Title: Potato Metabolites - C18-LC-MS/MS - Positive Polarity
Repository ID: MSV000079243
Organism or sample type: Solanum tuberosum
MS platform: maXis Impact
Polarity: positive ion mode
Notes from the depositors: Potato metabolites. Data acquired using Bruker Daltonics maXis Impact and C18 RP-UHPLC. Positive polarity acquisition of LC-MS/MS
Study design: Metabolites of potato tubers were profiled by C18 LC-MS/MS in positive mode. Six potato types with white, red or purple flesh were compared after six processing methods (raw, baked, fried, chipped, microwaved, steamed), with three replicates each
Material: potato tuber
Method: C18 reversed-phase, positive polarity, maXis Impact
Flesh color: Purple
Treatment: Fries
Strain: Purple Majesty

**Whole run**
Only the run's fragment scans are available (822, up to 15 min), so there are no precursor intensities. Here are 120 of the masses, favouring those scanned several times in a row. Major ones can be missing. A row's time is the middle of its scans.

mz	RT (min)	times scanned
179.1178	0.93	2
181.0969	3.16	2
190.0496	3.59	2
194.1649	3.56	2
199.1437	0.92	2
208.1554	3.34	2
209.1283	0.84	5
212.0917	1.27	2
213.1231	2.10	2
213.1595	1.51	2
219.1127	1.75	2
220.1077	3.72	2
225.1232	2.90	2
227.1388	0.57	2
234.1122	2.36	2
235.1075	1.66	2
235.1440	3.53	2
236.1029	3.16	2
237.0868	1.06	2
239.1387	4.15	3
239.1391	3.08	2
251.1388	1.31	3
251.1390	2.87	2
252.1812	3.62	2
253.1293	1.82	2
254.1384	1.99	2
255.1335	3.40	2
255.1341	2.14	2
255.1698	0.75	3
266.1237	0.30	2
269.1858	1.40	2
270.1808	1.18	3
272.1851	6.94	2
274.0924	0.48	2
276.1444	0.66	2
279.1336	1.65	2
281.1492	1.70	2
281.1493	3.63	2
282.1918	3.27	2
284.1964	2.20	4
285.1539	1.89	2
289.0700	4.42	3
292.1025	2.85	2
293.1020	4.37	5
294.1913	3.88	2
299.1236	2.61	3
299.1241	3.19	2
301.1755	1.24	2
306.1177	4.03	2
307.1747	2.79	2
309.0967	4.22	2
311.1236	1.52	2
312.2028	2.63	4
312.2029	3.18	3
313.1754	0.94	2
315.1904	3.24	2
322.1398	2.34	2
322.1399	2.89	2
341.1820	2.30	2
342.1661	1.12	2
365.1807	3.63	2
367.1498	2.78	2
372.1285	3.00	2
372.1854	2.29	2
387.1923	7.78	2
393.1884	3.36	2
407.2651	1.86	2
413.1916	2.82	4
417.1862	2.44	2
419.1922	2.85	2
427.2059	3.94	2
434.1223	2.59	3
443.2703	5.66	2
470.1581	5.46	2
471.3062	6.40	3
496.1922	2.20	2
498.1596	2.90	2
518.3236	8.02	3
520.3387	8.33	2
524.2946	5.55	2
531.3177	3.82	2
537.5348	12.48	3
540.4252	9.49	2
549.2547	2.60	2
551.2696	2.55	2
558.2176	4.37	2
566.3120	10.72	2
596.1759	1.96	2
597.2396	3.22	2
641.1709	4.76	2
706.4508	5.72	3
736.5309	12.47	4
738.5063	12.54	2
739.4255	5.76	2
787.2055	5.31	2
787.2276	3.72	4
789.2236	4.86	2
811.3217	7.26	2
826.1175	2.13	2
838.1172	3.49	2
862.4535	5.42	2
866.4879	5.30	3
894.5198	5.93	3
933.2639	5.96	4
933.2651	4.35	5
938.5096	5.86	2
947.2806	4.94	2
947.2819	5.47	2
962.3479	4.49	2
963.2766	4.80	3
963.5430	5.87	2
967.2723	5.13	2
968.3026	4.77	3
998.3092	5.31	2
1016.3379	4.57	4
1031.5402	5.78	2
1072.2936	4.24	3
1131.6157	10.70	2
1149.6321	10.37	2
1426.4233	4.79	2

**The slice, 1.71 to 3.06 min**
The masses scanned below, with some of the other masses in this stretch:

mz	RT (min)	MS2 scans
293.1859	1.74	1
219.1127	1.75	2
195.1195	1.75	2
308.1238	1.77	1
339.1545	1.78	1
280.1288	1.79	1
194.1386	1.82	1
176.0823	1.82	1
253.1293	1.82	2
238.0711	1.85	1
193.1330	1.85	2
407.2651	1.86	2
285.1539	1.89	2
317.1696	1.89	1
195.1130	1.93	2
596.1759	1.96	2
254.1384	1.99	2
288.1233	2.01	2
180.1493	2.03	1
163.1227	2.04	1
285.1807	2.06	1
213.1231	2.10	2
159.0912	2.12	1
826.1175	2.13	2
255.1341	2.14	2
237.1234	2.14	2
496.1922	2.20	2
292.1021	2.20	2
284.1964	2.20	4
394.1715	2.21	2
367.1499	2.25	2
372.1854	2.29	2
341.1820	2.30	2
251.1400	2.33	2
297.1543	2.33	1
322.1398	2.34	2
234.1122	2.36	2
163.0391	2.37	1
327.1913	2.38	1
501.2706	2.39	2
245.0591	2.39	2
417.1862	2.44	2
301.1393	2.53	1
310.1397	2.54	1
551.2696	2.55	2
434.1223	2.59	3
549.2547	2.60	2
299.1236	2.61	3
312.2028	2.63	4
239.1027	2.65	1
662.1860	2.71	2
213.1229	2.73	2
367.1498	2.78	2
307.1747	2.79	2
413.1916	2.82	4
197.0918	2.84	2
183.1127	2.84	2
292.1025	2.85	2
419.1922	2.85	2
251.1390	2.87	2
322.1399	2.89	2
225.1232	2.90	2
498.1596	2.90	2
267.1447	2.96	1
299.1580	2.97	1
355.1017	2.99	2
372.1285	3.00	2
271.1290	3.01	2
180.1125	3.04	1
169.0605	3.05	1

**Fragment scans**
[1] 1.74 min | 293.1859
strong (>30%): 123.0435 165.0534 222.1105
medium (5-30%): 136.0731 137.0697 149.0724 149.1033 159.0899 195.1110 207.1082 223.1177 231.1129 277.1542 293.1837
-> Ion C16H25N2O3+, likely [M+H]+ of C16H24N2O3; structure open. (p = 0.92).
Peak formulas, by exact mass: 293.1837 = C16H25N2O3+ (precursor); 277.1542 = C15H21N2O3+; 231.1129 = C13H15N2O2+; 222.1105 = C12H16NO3+; 195.1110 = C10H15N2O2+; 165.0534 = C9H9O3+; 137.0697 = C7H9N2O+; 123.0435 = C7H7O2+

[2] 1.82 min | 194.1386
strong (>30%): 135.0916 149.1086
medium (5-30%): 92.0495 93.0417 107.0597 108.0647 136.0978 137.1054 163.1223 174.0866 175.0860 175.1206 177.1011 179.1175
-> Small ions: 108.0647 C3H10NO3+, 107.0597 C6H7N2+.

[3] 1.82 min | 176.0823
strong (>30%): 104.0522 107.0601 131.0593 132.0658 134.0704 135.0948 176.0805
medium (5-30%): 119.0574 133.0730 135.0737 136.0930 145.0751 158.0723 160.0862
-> Tentative composition C9H10N3O+. Much of the strong signal is not assigned to this ion.

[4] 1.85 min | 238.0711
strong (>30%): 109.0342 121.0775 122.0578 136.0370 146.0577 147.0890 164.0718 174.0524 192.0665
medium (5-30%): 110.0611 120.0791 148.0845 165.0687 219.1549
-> The ion is C11H12NO5+. This scan alone may not settle the call. Much of the strong signal is not assigned to this ion.

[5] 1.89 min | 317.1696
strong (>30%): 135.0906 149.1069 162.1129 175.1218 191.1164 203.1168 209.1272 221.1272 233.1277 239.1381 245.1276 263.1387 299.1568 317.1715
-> Ion C14H25N2O6+, likely [M+H]+ of C14H24N2O6; structure open. (p = 0.94). Class: Diazines.
Peak formulas, by exact mass: 317.1715 = C14H25N2O6+ (precursor); 263.1387 = C14H19N2O3+; 245.1276 = C14H17N2O2+; 239.1381 = C12H19N2O3+; 233.1277 = C13H17N2O2+; 221.1272 = C12H17N2O2+; 209.1272 = C11H17N2O2+; 203.1168 = C12H15N2O+; 191.1164 = C11H15N2O+; 175.1218 = C11H15N2+; 162.1129 = C7H16NO3+; 149.1069 = C9H13N2+; 135.0906 = C8H11N2+
Ranked candidates for C14H24N2O6 [M+H]+: CC(c1cnc(C(C)C(O)C(O)CO)cn1)C(O)C(O)CO 0.10; not listed 0.90

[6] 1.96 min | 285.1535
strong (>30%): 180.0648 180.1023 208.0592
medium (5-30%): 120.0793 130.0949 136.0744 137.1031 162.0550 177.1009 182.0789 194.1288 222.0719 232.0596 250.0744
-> Not annotated.

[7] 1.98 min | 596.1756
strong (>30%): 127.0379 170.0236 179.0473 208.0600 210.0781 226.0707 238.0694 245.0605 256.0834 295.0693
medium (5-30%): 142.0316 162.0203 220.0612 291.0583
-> Unknown.

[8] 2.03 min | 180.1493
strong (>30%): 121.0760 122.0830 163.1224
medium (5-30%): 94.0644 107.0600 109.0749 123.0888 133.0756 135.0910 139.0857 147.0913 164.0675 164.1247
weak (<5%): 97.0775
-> Ion C10H18N3+, likely [M+H]+ of C10H17N3; structure open. (p = 0.94).
Peak formulas, by exact mass: 163.1224 = C10H15N2+; 135.0910 = C8H11N2+; 122.0830 = C7H10N2+•; 121.0760 = C7H9N2+; 109.0749 = C6H9N2+; 107.0600 = C6H7N2+; 94.0644 = C6H8N+

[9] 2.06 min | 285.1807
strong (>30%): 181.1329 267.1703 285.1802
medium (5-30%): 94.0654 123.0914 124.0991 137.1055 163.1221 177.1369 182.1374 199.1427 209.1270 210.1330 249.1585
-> The ion is C14H25N2O4+. (p = 0.91).
Peak formulas, by exact mass: 285.1802 = C14H25N2O4+ (precursor); 267.1703 = C14H23N2O3+; 249.1585 = C14H21N2O2+; 209.1270 = C11H17N2O2+; 199.1427 = C10H19N2O2+; 181.1329 = C10H17N2O+; 163.1221 = C10H15N2+; 123.0914 = C7H11N2+; 94.0654 = C6H8N+

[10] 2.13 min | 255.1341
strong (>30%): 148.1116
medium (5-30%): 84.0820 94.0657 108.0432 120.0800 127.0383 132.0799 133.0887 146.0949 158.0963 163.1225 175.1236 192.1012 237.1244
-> Ion C12H19N2O4+, likely [M+H]+ of C12H18N2O4; structure open. (p = 0.87).
Peak formulas, by exact mass: 192.1012 = C11H14NO2+; 175.1236 = C11H15N2+; 163.1225 = C10H15N2+; 158.0963 = C11H12N+; 148.1116 = C10H14N+; 133.0887 = C9H11N+•; 132.0799 = C9H10N+; 127.0383 = C6H7O3+; 120.0800 = C8H10N+; 108.0432 = C6H6NO+; 94.0657 = C6H8N+

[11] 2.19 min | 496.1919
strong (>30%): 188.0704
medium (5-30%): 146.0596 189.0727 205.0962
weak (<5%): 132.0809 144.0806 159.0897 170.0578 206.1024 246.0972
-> The ion is C22H30N3O10+. (p = 0.91). Class: Carboxylic acids and derivatives.
Peak formulas, by exact mass: 205.0962 = C11H13N2O2+; 188.0704 = C11H10NO2+; 146.0596 = C9H8NO+; 144.0806 = C10H10N+

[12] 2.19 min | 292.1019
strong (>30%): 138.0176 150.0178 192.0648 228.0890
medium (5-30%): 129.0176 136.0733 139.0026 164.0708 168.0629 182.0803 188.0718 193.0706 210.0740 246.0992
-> Ion C11H18NO8+, likely [M+H]+ of C11H17NO8; structure open. (p = 0.96). Class: Carboxylic acids and derivatives.
Peak formulas, by exact mass: 192.0648 = C10H10NO3+; 182.0803 = C9H12NO3+; 164.0708 = C9H10NO2+; 150.0178 = C7H4NO3+; 138.0176 = C6H4NO3+; 129.0176 = C5H5O4+
Ranked candidates for C11H17NO8 [M+H]+: CC(C)C(NC(=O)CC(O)(CC(=O)O)C(=O)O)C(=O)O (in silico) 0.10; CC(C)C(NC(=O)C(O)(CC(=O)O)CC(=O)O)C(=O)O (in silico) 0.08; not listed 0.82

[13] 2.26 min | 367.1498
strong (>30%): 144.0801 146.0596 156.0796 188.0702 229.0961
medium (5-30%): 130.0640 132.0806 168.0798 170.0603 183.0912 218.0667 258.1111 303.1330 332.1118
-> [M+H]+ of 1-beta-D-Glucopyranosyl-L-tryptophan (C17H22N2O7); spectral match. NC(Cc1cn(C2OC(CO)C(O)C(O)C2O)c2ccccc12)C(=O)O. Class: Nucleosides, nucleotides, and analogues > Nucleoside and nucleotide analogues.
Peak formulas, by exact mass: 332.1118 = C17H18NO6+; 303.1330 = C16H19N2O4+; 258.1111 = C15H16NO3+; 229.0961 = C13H13N2O2+; 218.0667 = C8H12NO6+; 188.0702 = C11H10NO2+; 183.0912 = C12H11N2+; 170.0603 = C11H8NO+; 168.0798 = C12H10N+; 156.0796 = C11H10N+; 146.0596 = C9H8NO+; 144.0801 = C10H10N+; 132.0806 = C9H10N+; 130.0640 = C9H8N+ indolylmethyl (quinolinium)

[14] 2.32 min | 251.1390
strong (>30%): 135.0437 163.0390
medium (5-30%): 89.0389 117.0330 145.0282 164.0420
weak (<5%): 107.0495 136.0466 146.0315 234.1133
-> The ion is C13H19N2O3+. (p = 1.00). Class: Cinnamic acids and derivatives.
Peak formulas, by exact mass: 163.0390 = C9H7O3+; 135.0437 = C8H7O2+; 117.0330 = C8H5O+; 89.0389 = C7H5+

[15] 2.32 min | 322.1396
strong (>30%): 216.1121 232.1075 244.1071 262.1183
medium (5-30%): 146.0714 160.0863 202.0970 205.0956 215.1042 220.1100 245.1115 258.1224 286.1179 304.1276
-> Ion C15H20N3O5+, likely [M+H]+ of C15H19N3O5; structure open. (p = 0.98).
Peak formulas, by exact mass: 304.1276 = C15H18N3O4+; 286.1179 = C15H16N3O3+; 262.1183 = C13H16N3O3+; 258.1224 = C14H16N3O2+; 244.1071 = C13H14N3O2+; 232.1075 = C12H14N3O2+; 220.1100 = C13H16O3+•; 216.1121 = C12H14N3O+; 215.1042 = C12H13N3O+•; 205.0956 = C11H13N2O2+; 202.0970 = C11H12N3O+; 160.0863 = C9H10N3+; 146.0714 = C8H8N3+

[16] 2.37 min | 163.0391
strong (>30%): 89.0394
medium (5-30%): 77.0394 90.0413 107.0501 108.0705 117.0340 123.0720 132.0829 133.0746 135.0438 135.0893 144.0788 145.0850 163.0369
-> Ion C9H7O3+, likely [M+H]+ of C9H6O3; structure open. (p = 0.73).
Peak formulas, by exact mass: 163.0369 = C9H7O3+ (precursor); 135.0438 = C8H7O2+; 117.0340 = C8H5O+; 89.0394 = C7H5+; 77.0394 = C6H5+
Ranked candidates: Caffeic acid, O=C(O)C=Cc1ccc(O)c(O)c1 as [M+H-H2O]+ 0.10; 2-hydroxycyclohepta[b]furan-8-one, O=c1ccccc2cc(O)oc12 as [M+H]+ 0.04; not listed 0.86

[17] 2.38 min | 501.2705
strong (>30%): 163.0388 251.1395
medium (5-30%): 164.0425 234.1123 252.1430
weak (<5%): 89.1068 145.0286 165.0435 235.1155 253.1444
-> The ion is C26H37N4O6+. (p = 1.00). Class: Cinnamic acids and derivatives.
Peak formulas, by exact mass: 251.1395 = C13H19N2O3+; 234.1123 = C13H16NO3+; 163.0388 = C9H7O3+

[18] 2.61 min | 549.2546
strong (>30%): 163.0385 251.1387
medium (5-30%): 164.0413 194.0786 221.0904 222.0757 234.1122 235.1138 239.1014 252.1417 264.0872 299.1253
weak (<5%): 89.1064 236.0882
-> Ion C26H37N4O9+, likely [M+H]+ of C26H36N4O9; structure open. (p = 0.93).
Peak formulas, by exact mass: 264.0872 = C13H14NO5+; 251.1387 = C13H19N2O3+; 239.1014 = C11H15N2O4+; 234.1122 = C13H16NO3+; 222.0757 = C11H12NO4+; 221.0904 = C11H13N2O3+; 163.0385 = C9H7O3+

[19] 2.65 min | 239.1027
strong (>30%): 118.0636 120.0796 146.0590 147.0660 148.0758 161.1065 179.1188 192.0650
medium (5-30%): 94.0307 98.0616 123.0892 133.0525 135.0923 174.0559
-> Ion C11H15N2O4+, likely [M+H]+ of C11H14N2O4; structure open. (p = 0.82).
Peak formulas, by exact mass: 192.0650 = C10H10NO3+; 161.1065 = C10H13N2+; 148.0758 = C9H10NO+; 146.0590 = C9H8NO+; 135.0923 = C8H11N2+; 133.0525 = C8H7NO+•; 120.0796 = C8H10N+

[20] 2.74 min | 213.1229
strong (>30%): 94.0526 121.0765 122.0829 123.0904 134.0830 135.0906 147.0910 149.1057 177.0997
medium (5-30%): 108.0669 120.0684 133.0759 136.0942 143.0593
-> Ion C10H17N2O3+, likely [M+H]+ of C10H16N2O3; structure open. (p = 0.96). Class: Diazines.
Peak formulas, by exact mass: 147.0910 = C9H11N2+; 143.0593 = C9H7N2+; 135.0906 = C8H11N2+; 134.0830 = C8H10N2+•; 133.0759 = C8H9N2+; 123.0904 = C7H11N2+; 122.0829 = C7H10N2+•; 121.0765 = C7H9N2+; 120.0684 = C7H8N2+•; 108.0669 = C6H8N2+•; 94.0526 = C5H6N2+•
Ranked candidates for C10H16N2O3 [M+H]+: 4-(5,6-dimethylpyrazin-2-yl)butane-1,2,3-triol, Cc1ncc(CC(O)C(O)CO)nc1C 0.13; Cc1cnc(C)c(CC(O)C(O)CO)n1 (in silico) 0.06; Cc1cnc(CC(O)C(O)CO)c(C)n1 (in silico) 0.03; not listed 0.78

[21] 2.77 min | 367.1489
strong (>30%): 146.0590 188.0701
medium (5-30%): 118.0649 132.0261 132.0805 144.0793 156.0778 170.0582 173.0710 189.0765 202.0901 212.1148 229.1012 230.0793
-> Ion C17H23N2O7+, likely [M+H]+ of C17H22N2O7; structure open. (p = 0.98).
Peak formulas, by exact mass: 230.0793 = C13H12NO3+; 229.1012 = C6H17N2O7+; 212.1148 = C10H16N2O3+•; 189.0765 = C8H13O5+; 188.0701 = C11H10NO2+; 173.0710 = C10H9N2O+; 146.0590 = C9H8NO+; 132.0805 = C9H10N+; 118.0649 = C8H8N+

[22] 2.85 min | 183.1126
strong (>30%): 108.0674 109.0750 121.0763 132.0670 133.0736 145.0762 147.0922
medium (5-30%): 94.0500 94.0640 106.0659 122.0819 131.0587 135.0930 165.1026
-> Ion C9H15N2O2+, likely [M+H]+ of C9H14N2O2; structure open. (p = 0.94). Class: Diazines.
Peak formulas, by exact mass: 165.1026 = C9H13N2O+; 147.0922 = C9H11N2+; 132.0670 = C8H8N2+•; 121.0763 = C7H9N2+; 109.0750 = C6H9N2+; 108.0674 = C6H8N2+•; 106.0659 = C7H8N+; 94.0640 = C6H8N+

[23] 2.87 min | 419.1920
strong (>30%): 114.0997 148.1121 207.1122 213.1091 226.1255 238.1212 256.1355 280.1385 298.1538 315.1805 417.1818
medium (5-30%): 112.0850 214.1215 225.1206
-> Small ions: 148.1121 C10H14N+.

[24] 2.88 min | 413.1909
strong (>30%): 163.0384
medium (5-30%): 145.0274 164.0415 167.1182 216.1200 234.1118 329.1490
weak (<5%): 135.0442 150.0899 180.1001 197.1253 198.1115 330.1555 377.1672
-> Ion C19H29N2O8+, likely [M+H]+ of C19H28N2O8; structure open. (p = 0.92).
Peak formulas, by exact mass: 330.1555 = C15H24NO7+; 329.1490 = C18H21N2O4+; 234.1118 = C13H16NO3+; 198.1115 = C10H16NO3+; 167.1182 = C9H15N2O+; 163.0384 = C9H7O3+; 145.0274 = C9H5O2+; 135.0442 = C8H7O2+
Ranked candidates for C19H28N2O8 [M+H]+: O=C(C=Cc1ccc(O)c(O)c1)NCCCCNCC(=O)C(O)C(O)C(O)CO (in silico) 0.17; not listed 0.83

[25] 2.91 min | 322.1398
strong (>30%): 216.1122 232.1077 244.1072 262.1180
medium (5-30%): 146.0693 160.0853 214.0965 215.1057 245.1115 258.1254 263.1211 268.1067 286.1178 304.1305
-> Ion C15H20N3O5+, likely [M+H]+ of C15H19N3O5; structure open. (p = 0.98).
Peak formulas, by exact mass: 304.1305 = C15H18N3O4+; 286.1178 = C15H16N3O3+; 268.1067 = C15H14N3O2+; 262.1180 = C13H16N3O3+; 244.1072 = C13H14N3O2+; 232.1077 = C12H14N3O2+; 216.1122 = C12H14N3O+; 215.1057 = C14H15O2+; 214.0965 = C12H12N3O+

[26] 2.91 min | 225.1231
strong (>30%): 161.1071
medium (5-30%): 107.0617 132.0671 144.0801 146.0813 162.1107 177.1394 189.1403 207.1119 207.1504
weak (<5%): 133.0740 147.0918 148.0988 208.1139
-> Ion C11H17N2O3+, likely [M+H]+ of C11H16N2O3; structure open. (p = 0.94).
Peak formulas, by exact mass: 207.1119 = C11H15N2O2+; 161.1071 = C10H13N2+; 147.0918 = C9H11N2+; 146.0813 = C6H12NO3+; 144.0801 = C10H10N+

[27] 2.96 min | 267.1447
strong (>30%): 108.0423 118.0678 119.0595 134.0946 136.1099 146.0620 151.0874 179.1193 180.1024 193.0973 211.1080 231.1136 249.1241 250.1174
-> Neutral losses: NH3 to 250.1174. Small ions: 119.0595 C7H7N2+.

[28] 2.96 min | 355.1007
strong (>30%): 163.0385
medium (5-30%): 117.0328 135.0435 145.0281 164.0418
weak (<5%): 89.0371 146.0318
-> C16H18O9, seen as [M+H]+. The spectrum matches Chlorogenic Acid, C1C(O)C(O)C(OC(=O)C=Cc2ccc(O)c(O)c2)CC1(O)C(=O)O (MSI level 2). Could also be Cryptochlorogenic acid (O=C(C=Cc1ccc(O)c(O)c1)OC1C(O)CC(O)(C(=O)O)CC1O). Belongs to Organic oxygen compounds / Organooxygen compounds.
Peak formulas, by exact mass: 163.0385 = C9H7O3+; 145.0281 = C9H5O2+; 135.0435 = C8H7O2+; 117.0328 = C8H5O+

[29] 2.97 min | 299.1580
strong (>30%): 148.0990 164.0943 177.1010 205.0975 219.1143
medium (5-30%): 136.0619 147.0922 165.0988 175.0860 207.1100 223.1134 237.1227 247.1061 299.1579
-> Unassigned.

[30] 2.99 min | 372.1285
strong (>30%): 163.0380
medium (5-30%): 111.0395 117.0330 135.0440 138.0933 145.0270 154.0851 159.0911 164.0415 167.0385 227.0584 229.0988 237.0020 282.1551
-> Comes out with scan 28, and together they fit one molecule, C16H18O9, as [M+H]+ there and [M+NH4]+ here. The ion is then C16H22NO9+.
Peak formulas, by exact mass: 163.0380 = C9H7O3+; 154.0851 = C8H12NO2+; 145.0270 = C9H5O2+; 135.0440 = C8H7O2+; 117.0330 = C8H5O+

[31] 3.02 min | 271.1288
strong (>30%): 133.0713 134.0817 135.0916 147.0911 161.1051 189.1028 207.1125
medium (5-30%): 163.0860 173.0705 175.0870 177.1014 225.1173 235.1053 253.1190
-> Ion C12H19N2O5+, likely [M+H]+ of C12H18N2O5; structure open. (p = 0.95).
Peak formulas, by exact mass: 253.1190 = C12H17N2O4+; 207.1125 = C11H15N2O2+; 189.1028 = C11H13N2O+; 177.1014 = C10H13N2O+; 175.0870 = C10H11N2O+; 173.0705 = C10H9N2O+; 163.0860 = C9H11N2O+; 147.0911 = C9H11N2+; 135.0916 = C8H11N2+; 134.0817 = C5H12NO3+

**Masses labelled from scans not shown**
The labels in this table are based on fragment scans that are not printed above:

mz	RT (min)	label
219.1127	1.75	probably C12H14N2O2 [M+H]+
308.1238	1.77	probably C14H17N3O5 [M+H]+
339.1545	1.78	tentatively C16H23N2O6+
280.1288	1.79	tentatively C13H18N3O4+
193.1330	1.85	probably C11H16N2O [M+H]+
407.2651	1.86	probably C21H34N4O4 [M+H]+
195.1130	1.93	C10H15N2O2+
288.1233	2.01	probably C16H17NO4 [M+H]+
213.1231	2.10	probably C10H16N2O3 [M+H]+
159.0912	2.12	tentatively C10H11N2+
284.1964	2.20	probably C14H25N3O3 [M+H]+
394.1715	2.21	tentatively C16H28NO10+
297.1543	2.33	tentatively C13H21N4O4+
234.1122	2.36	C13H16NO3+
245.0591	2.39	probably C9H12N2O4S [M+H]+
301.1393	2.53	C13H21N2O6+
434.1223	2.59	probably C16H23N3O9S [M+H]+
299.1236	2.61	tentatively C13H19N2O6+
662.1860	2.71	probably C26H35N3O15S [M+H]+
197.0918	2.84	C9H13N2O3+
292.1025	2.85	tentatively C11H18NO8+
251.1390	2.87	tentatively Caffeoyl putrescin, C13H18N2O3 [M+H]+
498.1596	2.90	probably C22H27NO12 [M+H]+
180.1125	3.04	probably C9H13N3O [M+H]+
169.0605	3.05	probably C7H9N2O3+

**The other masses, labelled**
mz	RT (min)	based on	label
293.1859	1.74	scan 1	probably C16H24N2O3 [M+H]+
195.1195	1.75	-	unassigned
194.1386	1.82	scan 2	unassigned
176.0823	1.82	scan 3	tentatively C9H10N3O+ (the spectrum may be mixed)
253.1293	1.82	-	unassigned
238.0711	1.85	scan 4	probably C11H12NO5+ (the spectrum may be mixed)
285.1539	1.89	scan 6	unassigned
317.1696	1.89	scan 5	probably C14H24N2O6 [M+H]+
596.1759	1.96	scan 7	unassigned
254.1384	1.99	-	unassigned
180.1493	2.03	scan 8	probably C10H17N3 [M+H]+
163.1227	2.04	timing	probably [M+H-NH3]+ of the molecule that gives 180.1493 (C10H17N3)
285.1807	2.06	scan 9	C14H25N2O4+
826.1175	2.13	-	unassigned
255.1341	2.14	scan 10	probably C12H18N2O4 [M+H]+
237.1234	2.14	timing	probably [M+H-H2O]+ of the molecule that gives 255.1341 (C12H18N2O4)
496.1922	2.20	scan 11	C22H30N3O10+
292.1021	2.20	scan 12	probably C11H17NO8 [M+H]+
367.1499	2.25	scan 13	putatively 1-beta-D-Glucopyranosyl-L-tryptophan, C17H22N2O7 [M+H]+
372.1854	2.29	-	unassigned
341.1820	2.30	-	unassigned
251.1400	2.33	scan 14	C13H19N2O3+
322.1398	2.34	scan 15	probably C15H19N3O5 [M+H]+
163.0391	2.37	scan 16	probably C9H6O3 [M+H]+
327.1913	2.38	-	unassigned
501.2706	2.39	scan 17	C26H37N4O6+
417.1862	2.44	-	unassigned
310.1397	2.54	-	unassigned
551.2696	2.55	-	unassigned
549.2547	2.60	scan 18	probably C26H36N4O9 [M+H]+
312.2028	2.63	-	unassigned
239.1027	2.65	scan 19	probably C11H14N2O4 [M+H]+
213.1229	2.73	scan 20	probably C10H16N2O3 [M+H]+
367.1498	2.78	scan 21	probably C17H22N2O7 [M+H]+
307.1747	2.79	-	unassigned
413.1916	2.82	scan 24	probably C19H28N2O8 [M+H]+
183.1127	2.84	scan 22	probably C9H14N2O2 [M+H]+
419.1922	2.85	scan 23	unassigned
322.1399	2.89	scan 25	probably C15H19N3O5 [M+H]+
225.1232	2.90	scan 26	probably C11H16N2O3 [M+H]+
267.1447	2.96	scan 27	unassigned
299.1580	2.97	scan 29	unassigned
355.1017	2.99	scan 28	putatively Chlorogenic Acid or an isomer, C16H18O9 [M+H]+
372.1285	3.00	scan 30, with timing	probably [M+NH4]+ of the molecule that gives 355.1017 (putatively Chlorogenic Acid or an isomer)
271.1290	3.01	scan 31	probably C12H18N2O5 [M+H]+

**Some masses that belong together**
- At 2.03 min, 2 masses probably come from one molecule, C10H17N3: 180.1493 [M+H]+ and 163.1227 [M+H-NH3]+.
- At 2.14 min, 2 masses probably come from one molecule, C12H18N2O4: 255.1341 [M+H]+ and 237.1234 [M+H-H2O]+.
- At 2.99 min, 2 masses probably come from one molecule, putatively Chlorogenic Acid or an isomer (C16H18O9): 355.1017 [M+H]+ and 372.1285 [M+NH4]+.